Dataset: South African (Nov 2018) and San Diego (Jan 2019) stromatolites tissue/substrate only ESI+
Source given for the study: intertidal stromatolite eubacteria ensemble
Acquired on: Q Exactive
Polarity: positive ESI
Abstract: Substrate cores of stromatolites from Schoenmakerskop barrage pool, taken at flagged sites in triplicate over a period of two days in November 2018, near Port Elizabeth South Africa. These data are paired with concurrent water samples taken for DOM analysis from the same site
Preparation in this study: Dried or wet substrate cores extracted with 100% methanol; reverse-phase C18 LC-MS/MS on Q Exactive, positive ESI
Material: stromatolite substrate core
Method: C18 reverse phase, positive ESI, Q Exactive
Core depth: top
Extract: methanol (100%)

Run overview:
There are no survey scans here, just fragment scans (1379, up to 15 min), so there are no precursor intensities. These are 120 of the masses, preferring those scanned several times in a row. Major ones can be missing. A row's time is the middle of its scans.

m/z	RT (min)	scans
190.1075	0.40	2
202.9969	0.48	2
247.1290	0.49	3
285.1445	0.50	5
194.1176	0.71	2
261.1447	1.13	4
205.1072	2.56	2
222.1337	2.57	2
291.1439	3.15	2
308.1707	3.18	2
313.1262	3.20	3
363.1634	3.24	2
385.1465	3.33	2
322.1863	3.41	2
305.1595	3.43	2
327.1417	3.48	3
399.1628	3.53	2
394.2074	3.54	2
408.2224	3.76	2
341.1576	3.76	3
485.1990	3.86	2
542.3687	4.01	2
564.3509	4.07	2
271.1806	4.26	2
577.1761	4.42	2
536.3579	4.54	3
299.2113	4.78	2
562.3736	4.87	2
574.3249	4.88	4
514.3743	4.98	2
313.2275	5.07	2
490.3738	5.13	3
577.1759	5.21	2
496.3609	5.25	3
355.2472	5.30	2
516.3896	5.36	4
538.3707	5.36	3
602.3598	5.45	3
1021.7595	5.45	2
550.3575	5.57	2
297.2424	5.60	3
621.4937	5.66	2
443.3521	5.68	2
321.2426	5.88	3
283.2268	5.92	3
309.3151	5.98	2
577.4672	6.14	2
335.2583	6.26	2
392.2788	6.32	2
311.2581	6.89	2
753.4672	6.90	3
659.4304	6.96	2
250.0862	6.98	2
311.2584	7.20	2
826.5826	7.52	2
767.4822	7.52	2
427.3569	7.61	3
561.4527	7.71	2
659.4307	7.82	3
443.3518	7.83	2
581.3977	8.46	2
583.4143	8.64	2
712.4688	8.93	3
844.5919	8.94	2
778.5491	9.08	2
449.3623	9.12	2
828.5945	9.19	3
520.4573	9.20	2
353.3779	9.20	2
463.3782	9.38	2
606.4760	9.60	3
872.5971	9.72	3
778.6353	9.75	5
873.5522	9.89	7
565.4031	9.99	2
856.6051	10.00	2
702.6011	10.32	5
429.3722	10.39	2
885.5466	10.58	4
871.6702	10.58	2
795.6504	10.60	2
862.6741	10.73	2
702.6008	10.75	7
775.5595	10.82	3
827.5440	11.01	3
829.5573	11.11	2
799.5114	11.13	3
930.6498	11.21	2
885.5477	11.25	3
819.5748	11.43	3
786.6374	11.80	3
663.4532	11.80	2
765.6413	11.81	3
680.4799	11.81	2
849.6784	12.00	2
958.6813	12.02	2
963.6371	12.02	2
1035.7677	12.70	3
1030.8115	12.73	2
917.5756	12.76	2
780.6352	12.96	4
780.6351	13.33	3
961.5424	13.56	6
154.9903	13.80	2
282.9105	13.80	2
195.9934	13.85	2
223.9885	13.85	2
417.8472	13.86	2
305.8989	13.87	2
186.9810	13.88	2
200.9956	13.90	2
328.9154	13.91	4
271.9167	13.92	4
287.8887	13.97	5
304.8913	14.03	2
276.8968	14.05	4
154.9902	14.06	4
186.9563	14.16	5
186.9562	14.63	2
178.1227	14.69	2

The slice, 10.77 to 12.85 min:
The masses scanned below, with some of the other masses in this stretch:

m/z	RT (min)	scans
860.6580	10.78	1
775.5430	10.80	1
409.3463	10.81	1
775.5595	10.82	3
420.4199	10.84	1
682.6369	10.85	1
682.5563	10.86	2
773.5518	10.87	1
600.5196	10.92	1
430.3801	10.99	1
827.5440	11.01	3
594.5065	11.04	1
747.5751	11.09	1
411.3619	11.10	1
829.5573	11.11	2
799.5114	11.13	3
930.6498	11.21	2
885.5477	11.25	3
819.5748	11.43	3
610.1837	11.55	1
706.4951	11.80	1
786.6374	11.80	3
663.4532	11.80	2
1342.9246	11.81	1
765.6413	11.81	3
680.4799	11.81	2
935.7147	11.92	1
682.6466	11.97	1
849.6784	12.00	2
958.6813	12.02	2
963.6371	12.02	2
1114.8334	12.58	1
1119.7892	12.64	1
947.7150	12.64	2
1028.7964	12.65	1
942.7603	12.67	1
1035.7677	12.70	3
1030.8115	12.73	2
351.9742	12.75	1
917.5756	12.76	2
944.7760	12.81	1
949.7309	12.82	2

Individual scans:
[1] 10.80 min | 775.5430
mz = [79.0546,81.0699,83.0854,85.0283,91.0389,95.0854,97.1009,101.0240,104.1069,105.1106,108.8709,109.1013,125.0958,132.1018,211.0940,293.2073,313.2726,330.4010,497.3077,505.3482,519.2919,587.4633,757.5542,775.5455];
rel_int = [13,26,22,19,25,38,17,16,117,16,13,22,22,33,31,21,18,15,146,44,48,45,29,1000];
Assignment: Fragments with one fitting formula: 132.1018 C6H14NO2+, 109.1013 C8H13+, 104.1069 C5H14NO+, 101.0240 C4H5O3+, 97.1009 C7H13+, 95.0854 C7H11+, 91.0389 C3H7O3+, 85.0283 C4H5O2+, 83.0854 C6H11+, 81.0699 C6H9+, 79.0546 C6H7+.

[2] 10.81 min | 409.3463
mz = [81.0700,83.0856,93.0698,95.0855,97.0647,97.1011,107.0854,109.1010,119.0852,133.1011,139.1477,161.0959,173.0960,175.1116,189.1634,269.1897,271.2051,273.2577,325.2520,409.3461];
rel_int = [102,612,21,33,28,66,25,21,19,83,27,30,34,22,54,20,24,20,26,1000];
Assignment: Ion formula C29H45O+; adduct and structure open. Class: Steroids and steroid derivatives.
Peak assignments:
  409.3461 precursor
  325.2520 C23H33O+ (loss of C6H12)
  189.1634 C14H21+
  173.0960 C12H13O+
  161.0959 C11H13O+
  139.1477 C10H19+
  133.1011 C10H13+
  107.0854 C8H11+
  97.1011 C7H13+
  97.0647 C6H9O+
  95.0855 C7H11+
  83.0856 C6H11+
  81.0700 C6H9+

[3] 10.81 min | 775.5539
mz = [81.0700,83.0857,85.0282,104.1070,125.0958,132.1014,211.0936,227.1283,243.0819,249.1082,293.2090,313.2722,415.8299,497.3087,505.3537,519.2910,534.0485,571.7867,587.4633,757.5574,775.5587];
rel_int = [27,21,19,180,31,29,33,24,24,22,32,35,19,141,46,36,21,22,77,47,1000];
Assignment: Fragments with one fitting formula: 104.1070 C5H14NO+, 85.0282 C4H5O2+, 83.0857 C6H11+, 81.0700 C6H9+.

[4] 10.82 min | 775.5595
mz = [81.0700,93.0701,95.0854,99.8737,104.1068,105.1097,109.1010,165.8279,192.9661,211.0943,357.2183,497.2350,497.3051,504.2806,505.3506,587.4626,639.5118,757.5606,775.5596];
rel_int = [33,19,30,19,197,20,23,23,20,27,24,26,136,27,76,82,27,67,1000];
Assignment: Fragments with one fitting formula: 109.1010 C8H13+, 104.1068 C5H14NO+, 95.0854 C7H11+, 93.0701 C7H9+, 81.0700 C6H9+.

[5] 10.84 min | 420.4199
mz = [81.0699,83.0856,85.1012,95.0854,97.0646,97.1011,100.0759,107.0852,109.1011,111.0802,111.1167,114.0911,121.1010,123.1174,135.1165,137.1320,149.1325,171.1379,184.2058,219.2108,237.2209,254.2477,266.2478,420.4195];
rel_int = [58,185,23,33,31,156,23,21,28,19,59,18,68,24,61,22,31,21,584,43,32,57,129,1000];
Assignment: Ion formula C28H54NO+; adduct and structure open.
Peak assignments:
  420.4195 precursor
  266.2478 C17H32NO+
  254.2477 C16H32NO+
  237.2209 C16H29O+
  219.2108 C16H27+
  184.2058 C12H26N+
  149.1325 C11H17+
  135.1165 C10H15+
  123.1174 C9H15+
  121.1010 C9H13+
  111.1167 C8H15+
  109.1011 C8H13+
  97.1011 C7H13+
  97.0646 C6H9O+
  95.0854 C7H11+
  85.1012 C6H13+
  83.0856 C6H11+
  81.0699 C6H9+

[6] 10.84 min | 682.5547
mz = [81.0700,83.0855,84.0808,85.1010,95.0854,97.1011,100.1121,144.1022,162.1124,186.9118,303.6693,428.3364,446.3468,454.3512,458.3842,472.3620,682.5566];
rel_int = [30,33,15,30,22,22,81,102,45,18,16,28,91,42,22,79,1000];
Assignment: Fragments with one fitting formula: 144.1022 C7H14NO2+, 100.1121 C6H14N+, 97.1011 C7H13+, 95.0854 C7H11+, 85.1010 C6H13+, 84.0808 C5H10N+, 83.0855 C6H11+, 81.0700 C6H9+.

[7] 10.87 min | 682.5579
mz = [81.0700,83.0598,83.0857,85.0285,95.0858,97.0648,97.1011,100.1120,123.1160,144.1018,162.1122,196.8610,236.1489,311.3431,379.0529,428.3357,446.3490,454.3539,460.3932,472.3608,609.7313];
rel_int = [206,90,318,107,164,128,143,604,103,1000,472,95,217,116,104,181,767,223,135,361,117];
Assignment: DGTS 30:1, C40H75NO7, [M+H]+; DGTS or DGTA betaine lipid by its class-specific fragments. Only the total of carbons and double bonds is known.
Peak assignments:
  472.3608 C26H50NO6+
  460.3932 C30H52O3+•
  454.3539 C26H48NO5+
  446.3490 C24H48NO6+
  428.3357 C24H46NO5+
  236.1489 C10H22NO5+
  162.1122 C7H16NO3+
  144.1018 C7H14NO2+
  123.1160 C9H15+
  100.1120 C6H14N+
  97.1011 C7H13+
  97.0648 C6H9O+
  95.0858 C7H11+
  85.0285 C4H5O2+
  83.0857 C6H11+
  81.0700 C6H9+

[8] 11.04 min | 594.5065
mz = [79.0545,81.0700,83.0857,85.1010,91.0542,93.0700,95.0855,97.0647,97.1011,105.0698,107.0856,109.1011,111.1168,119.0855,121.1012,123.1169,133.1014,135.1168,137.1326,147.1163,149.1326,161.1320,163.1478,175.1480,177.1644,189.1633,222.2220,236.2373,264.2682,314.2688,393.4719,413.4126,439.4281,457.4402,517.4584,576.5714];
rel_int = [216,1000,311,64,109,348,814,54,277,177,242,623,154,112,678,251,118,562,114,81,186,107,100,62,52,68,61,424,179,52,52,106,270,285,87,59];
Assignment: Ion formula C36H68NO5+; adduct and structure open.
Peak assignments:
  457.4402 C32H57O+
  413.4126 C30H53+
  314.2688 C18H36NO3+
  264.2682 C18H34N+
  236.2373 C16H30N+
  222.2220 C15H28N+
  189.1633 C14H21+
  177.1644 C13H21+
  175.1480 C13H19+
  163.1478 C12H19+
  161.1320 C12H17+
  149.1326 C11H17+
  147.1163 C11H15+
  137.1326 C10H17+
  135.1168 C10H15+
  133.1014 C10H13+
  123.1169 C9H15+
  121.1012 C9H13+
  119.0855 C9H11+
  111.1168 C8H15+
  109.1011 C8H13+
  107.0856 C8H11+
  105.0698 C8H9+
  97.1011 C7H13+
  97.0647 C6H9O+
  95.0855 C7H11+
  93.0700 C7H9+
  91.0542 C7H7+
  85.1010 C6H13+
  83.0857 C6H11+
  81.0700 C6H9+
  79.0545 C6H7+

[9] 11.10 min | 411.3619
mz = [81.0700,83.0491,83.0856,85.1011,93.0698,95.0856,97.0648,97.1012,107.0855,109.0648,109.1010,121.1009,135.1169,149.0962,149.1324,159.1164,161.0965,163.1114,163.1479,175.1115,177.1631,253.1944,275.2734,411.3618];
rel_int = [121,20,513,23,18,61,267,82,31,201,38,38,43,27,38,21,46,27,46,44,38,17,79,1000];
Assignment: Ion formula C29H47O+; adduct and structure open. Class: Steroids and steroid derivatives.
Peak assignments:
  411.3618 precursor
  275.2734 C20H35+
  177.1631 C13H21+
  175.1115 C12H15O+
  163.1479 C12H19+
  163.1114 C11H15O+
  161.0965 C11H13O+
  159.1164 C12H15+
  149.1324 C11H17+
  149.0962 C10H13O+
  135.1169 C10H15+
  121.1009 C9H13+
  109.1010 C8H13+
  109.0648 C7H9O+
  107.0855 C8H11+
  97.1012 C7H13+
  97.0648 C6H9O+
  95.0856 C7H11+
  85.1011 C6H13+
  83.0856 C6H11+
  81.0700 C6H9+

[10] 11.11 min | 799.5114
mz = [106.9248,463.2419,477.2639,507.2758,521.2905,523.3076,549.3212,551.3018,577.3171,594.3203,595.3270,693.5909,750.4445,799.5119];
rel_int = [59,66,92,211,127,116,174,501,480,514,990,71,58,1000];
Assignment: Tentative composition C51H67N4O4+.
Peak assignments:
  799.5119 precursor
  595.3270 C36H43N4O4+
  594.3203 C36H42N4O4+•
  577.3171 C36H41N4O3+
  551.3018 C34H39N4O3+
  549.3212 C35H41N4O2+
  523.3076 C33H39N4O2+
  521.2905 C33H37N4O2+
  507.2758 C32H35N4O2+
  477.2639 C31H33N4O+
  463.2419 C36H31+
Ranked candidates for C51H66N4O4 [M+H]+:
  CCCC1=C(C)c2cc3[nH]c(c(C)c4nc(c5c6[nH]c(cc1n2)c(CC)c6C(=O)C5)C(CCC(=O)OCC=C(C)CCC=C(C)CCC=C(C)C)C4C)c(C)c3C(C)O 0.23
  CCC1=C2C=C3N=C(C=C4N=C(C=C5NC(=C6CC(O)=C1C6=N2)C(CCC(=O)OCC=C(C)CCC=C(C)CCC=C(C)C)C5C)C(C)=C4C(C)O)C(C)=C3CC(C)C 0.09
  something else 0.68

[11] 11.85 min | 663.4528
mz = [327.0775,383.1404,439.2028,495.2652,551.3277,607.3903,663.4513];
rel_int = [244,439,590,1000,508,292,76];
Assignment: Neutral formula C42H63O4P ([M+H]+); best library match Tris(2,4-di-tert-butylphenyl)phosphate, SMILES CC(C)(C)c1ccc(OP(=O)(Oc2ccc(C(C)(C)C)cc2C(C)(C)C)Oc2ccc(C(C)(C)C)cc2C(C)(C)C)c(C(C)(C)C)c1. Isomers are not excluded. Belongs to Organic acids and derivatives / Organic phosphoric acids and derivatives.
Peak assignments:
  663.4513 precursor
  607.3903 C38H56O4P+ (loss of C4H8)
  551.3277 C34H48O4P+
  495.2652 C30H40O4P+
  439.2028 C26H32O4P+
  383.1404 C22H24O4P+

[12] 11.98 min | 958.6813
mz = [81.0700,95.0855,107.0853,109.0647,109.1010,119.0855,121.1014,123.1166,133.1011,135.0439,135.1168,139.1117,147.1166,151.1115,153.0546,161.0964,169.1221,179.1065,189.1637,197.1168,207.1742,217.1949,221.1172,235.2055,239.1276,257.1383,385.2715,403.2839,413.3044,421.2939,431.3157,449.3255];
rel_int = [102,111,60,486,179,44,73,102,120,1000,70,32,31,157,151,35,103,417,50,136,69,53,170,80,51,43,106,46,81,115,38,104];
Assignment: Fragments with one fitting formula: 153.0546 C8H9O3+, 135.1168 C10H15+, 133.1011 C10H13+, 123.1166 C9H15+, 121.1014 C9H13+, 109.1010 C8H13+, 109.0647 C7H9O+, 107.0853 C8H11+, 95.0855 C7H11+, 81.0700 C6H9+.

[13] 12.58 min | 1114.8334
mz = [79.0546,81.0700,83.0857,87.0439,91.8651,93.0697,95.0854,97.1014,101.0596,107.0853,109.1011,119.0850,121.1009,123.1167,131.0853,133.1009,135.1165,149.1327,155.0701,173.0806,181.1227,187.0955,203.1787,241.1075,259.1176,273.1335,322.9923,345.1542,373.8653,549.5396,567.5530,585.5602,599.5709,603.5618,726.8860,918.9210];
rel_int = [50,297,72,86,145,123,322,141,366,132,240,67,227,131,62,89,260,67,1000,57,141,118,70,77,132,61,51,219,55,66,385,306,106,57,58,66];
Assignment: Fragments with one fitting formula: 155.0701 C8H11O3+, 149.1327 C11H17+, 135.1165 C10H15+, 133.1009 C10H13+, 131.0853 C10H11+, 123.1167 C9H15+, 121.1009 C9H13+, 119.0850 C9H11+, 109.1011 C8H13+, 107.0853 C8H11+, 101.0596 C5H9O2+, 97.1014 C7H13+, 95.0854 C7H11+, 93.0697 C7H9+, 87.0439 C4H7O2+, 83.0857 C6H11+, 81.0700 C6H9+.

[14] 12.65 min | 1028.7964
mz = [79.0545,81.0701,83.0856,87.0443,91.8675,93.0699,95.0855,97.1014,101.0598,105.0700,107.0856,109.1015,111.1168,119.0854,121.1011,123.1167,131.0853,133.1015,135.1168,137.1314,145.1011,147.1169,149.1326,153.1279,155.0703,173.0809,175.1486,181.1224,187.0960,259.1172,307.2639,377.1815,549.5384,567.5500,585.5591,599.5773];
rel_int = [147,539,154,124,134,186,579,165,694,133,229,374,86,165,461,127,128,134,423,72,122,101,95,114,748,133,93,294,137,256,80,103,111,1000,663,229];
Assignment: Fragments with one fitting formula: 155.0703 C8H11O3+, 153.1279 C10H17O+, 149.1326 C11H17+, 147.1169 C11H15+, 145.1011 C11H13+, 135.1168 C10H15+, 133.1015 C10H13+, 131.0853 C10H11+, 123.1167 C9H15+, 121.1011 C9H13+, 119.0854 C9H11+, 111.1168 C8H15+, 109.1015 C8H13+, 107.0856 C8H11+, 105.0700 C8H9+, 101.0598 C5H9O2+, 97.1014 C7H13+, 95.0855 C7H11+, 93.0699 C7H9+, 87.0443 C4H7O2+, 83.0856 C6H11+, 81.0701 C6H9+, 79.0545 C6H7+.

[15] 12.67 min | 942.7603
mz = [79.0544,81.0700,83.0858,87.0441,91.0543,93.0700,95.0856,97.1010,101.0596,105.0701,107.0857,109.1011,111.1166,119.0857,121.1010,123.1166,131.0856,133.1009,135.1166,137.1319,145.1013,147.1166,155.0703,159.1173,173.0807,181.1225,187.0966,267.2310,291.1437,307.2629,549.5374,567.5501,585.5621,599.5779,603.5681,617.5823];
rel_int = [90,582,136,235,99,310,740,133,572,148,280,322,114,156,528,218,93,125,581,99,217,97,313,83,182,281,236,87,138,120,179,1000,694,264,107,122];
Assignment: Fragments with one fitting formula: 159.1173 C12H15+, 155.0703 C8H11O3+, 147.1166 C11H15+, 145.1013 C11H13+, 137.1319 C10H17+, 135.1166 C10H15+, 133.1009 C10H13+, 131.0856 C10H11+, 123.1166 C9H15+, 121.1010 C9H13+, 119.0857 C9H11+, 111.1166 C8H15+, 109.1011 C8H13+, 107.0857 C8H11+, 105.0701 C8H9+, 101.0596 C5H9O2+, 97.1010 C7H13+, 95.0856 C7H11+, 93.0700 C7H9+, 91.0543 C7H7+, 87.0441 C4H7O2+, 83.0858 C6H11+, 81.0700 C6H9+, 79.0544 C6H7+.

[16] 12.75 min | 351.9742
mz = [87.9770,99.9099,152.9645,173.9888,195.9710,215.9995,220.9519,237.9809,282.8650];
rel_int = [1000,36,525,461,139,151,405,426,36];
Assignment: Reads as inorganic or metal-containing ion.

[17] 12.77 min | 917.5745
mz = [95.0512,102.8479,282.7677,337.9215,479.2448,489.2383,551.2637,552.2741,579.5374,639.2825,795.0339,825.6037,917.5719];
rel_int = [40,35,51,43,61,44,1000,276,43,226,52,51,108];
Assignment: Tentative composition C56H77N4O7+.
Peak assignments:
  917.5719 precursor
  639.2825 C36H39N4O7+
  552.2741 C35H38NO5+
  551.2637 C33H35N4O4+
  489.2383 C29H33N2O5+
Ranked candidates for C56H76N4O7 [M+H]+:
  C=Cc1c(C)c2cc3nc(c4c5nc(cc6[nH]c(cc1[nH]2)c(C)c6CC)C(C)=C5C(=O)OC4(OC)C(=O)OC)C(CCC(=O)OCC=C(C)CCCC(C)CCCC(C)CCCC(C)C)C3C 0.17
  C=Cc1c2[nH]c(c1C)C=C1N=C(C(=C(O)C(=O)OC)C3=NC(=CC4=NC(=C2)C(C)=C4CC)C(C)=C3C(=O)OC)C(CCC(=O)OCC=C(C)CCCC(C)CCCC(C)CCCC(C)C)C1C 0.06
  something else 0.77

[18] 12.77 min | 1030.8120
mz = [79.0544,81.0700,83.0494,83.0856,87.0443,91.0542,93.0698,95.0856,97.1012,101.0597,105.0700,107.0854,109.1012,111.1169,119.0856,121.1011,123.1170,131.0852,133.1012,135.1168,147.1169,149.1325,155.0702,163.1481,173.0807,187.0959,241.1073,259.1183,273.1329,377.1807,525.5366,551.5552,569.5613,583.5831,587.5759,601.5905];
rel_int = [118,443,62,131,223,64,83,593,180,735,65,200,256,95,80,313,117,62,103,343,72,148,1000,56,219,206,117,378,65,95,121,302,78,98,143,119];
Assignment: Fragments with one fitting formula: 163.1481 C12H19+, 155.0702 C8H11O3+, 149.1325 C11H17+, 147.1169 C11H15+, 135.1168 C10H15+, 133.1012 C10H13+, 131.0852 C10H11+, 123.1170 C9H15+, 121.1011 C9H13+, 119.0856 C9H11+, 111.1169 C8H15+, 109.1012 C8H13+, 107.0854 C8H11+, 105.0700 C8H9+, 101.0597 C5H9O2+, 97.1012 C7H13+, 95.0856 C7H11+, 93.0698 C7H9+, 91.0542 C7H7+, 87.0443 C4H7O2+, 83.0856 C6H11+, 83.0494 C5H7O+, 81.0700 C6H9+, 79.0544 C6H7+.

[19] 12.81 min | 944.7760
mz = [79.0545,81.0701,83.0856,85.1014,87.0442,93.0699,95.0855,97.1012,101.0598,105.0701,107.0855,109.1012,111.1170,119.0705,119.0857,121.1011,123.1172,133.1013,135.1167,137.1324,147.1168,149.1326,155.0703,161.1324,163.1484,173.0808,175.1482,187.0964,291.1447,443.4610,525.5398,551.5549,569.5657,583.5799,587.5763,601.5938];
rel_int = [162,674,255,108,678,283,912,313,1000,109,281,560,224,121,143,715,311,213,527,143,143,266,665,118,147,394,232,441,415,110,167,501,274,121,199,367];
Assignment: Fragments with one fitting formula: 163.1484 C12H19+, 161.1324 C12H17+, 155.0703 C8H11O3+, 149.1326 C11H17+, 147.1168 C11H15+, 137.1324 C10H17+, 135.1167 C10H15+, 133.1013 C10H13+, 123.1172 C9H15+, 121.1011 C9H13+, 119.0857 C9H11+, 119.0705 C5H11O3+, 111.1170 C8H15+, 109.1012 C8H13+, 107.0855 C8H11+, 105.0701 C8H9+, 101.0598 C5H9O2+, 97.1012 C7H13+, 95.0855 C7H11+, 93.0699 C7H9+, 87.0442 C4H7O2+, 85.1014 C6H13+, 83.0856 C6H11+, 81.0701 C6H9+, 79.0545 C6H7+.

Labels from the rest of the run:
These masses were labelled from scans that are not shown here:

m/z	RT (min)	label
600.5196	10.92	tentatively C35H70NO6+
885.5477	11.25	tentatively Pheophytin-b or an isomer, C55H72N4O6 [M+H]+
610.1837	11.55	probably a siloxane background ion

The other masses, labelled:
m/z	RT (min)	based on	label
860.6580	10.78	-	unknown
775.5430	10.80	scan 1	unknown
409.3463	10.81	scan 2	C29H45O+
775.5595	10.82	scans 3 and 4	unknown
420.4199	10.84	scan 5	C28H54NO+
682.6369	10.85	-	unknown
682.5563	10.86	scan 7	DGTS 30:1, C40H75NO7 [M+H]+
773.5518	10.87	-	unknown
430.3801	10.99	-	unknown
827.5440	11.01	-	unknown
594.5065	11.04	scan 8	C36H68NO5+
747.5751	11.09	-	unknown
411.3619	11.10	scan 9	C29H47O+
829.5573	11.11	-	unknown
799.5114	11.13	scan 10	tentatively C51H67N4O4+
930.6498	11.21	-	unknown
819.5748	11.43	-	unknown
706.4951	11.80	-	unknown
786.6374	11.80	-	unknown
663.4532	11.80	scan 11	putatively Tris(2,4-di-tert-butylphenyl)phosphate, C42H63O4P [M+H]+, usually a lab contaminant
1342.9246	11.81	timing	probably [2M+NH4]+ of the molecule that gives 663.4532 (putatively Tris(2,4-di-tert-butylphenyl)phosphate), usually a lab contaminant
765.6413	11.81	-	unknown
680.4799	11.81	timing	probably [M+NH4]+ of the molecule that gives 663.4532 (putatively Tris(2,4-di-tert-butylphenyl)phosphate), usually a lab contaminant
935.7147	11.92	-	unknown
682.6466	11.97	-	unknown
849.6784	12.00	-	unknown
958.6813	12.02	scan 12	unknown
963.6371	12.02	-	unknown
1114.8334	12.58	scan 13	unknown
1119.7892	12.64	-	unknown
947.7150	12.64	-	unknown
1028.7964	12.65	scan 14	unknown
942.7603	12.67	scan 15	unknown
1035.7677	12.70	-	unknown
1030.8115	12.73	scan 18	unknown
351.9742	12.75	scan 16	probably an inorganic or metal-containing ion
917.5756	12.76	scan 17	tentatively C56H77N4O7+
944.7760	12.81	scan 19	unknown
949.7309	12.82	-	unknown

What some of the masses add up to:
- At 11.80 min, 3 masses probably come from one molecule, putatively Tris(2,4-di-tert-butylphenyl)phosphate (C42H63O4P), usually a lab contaminant: 663.4532 [M+H]+, 680.4799 [M+NH4]+ and 1342.9246 [2M+NH4]+.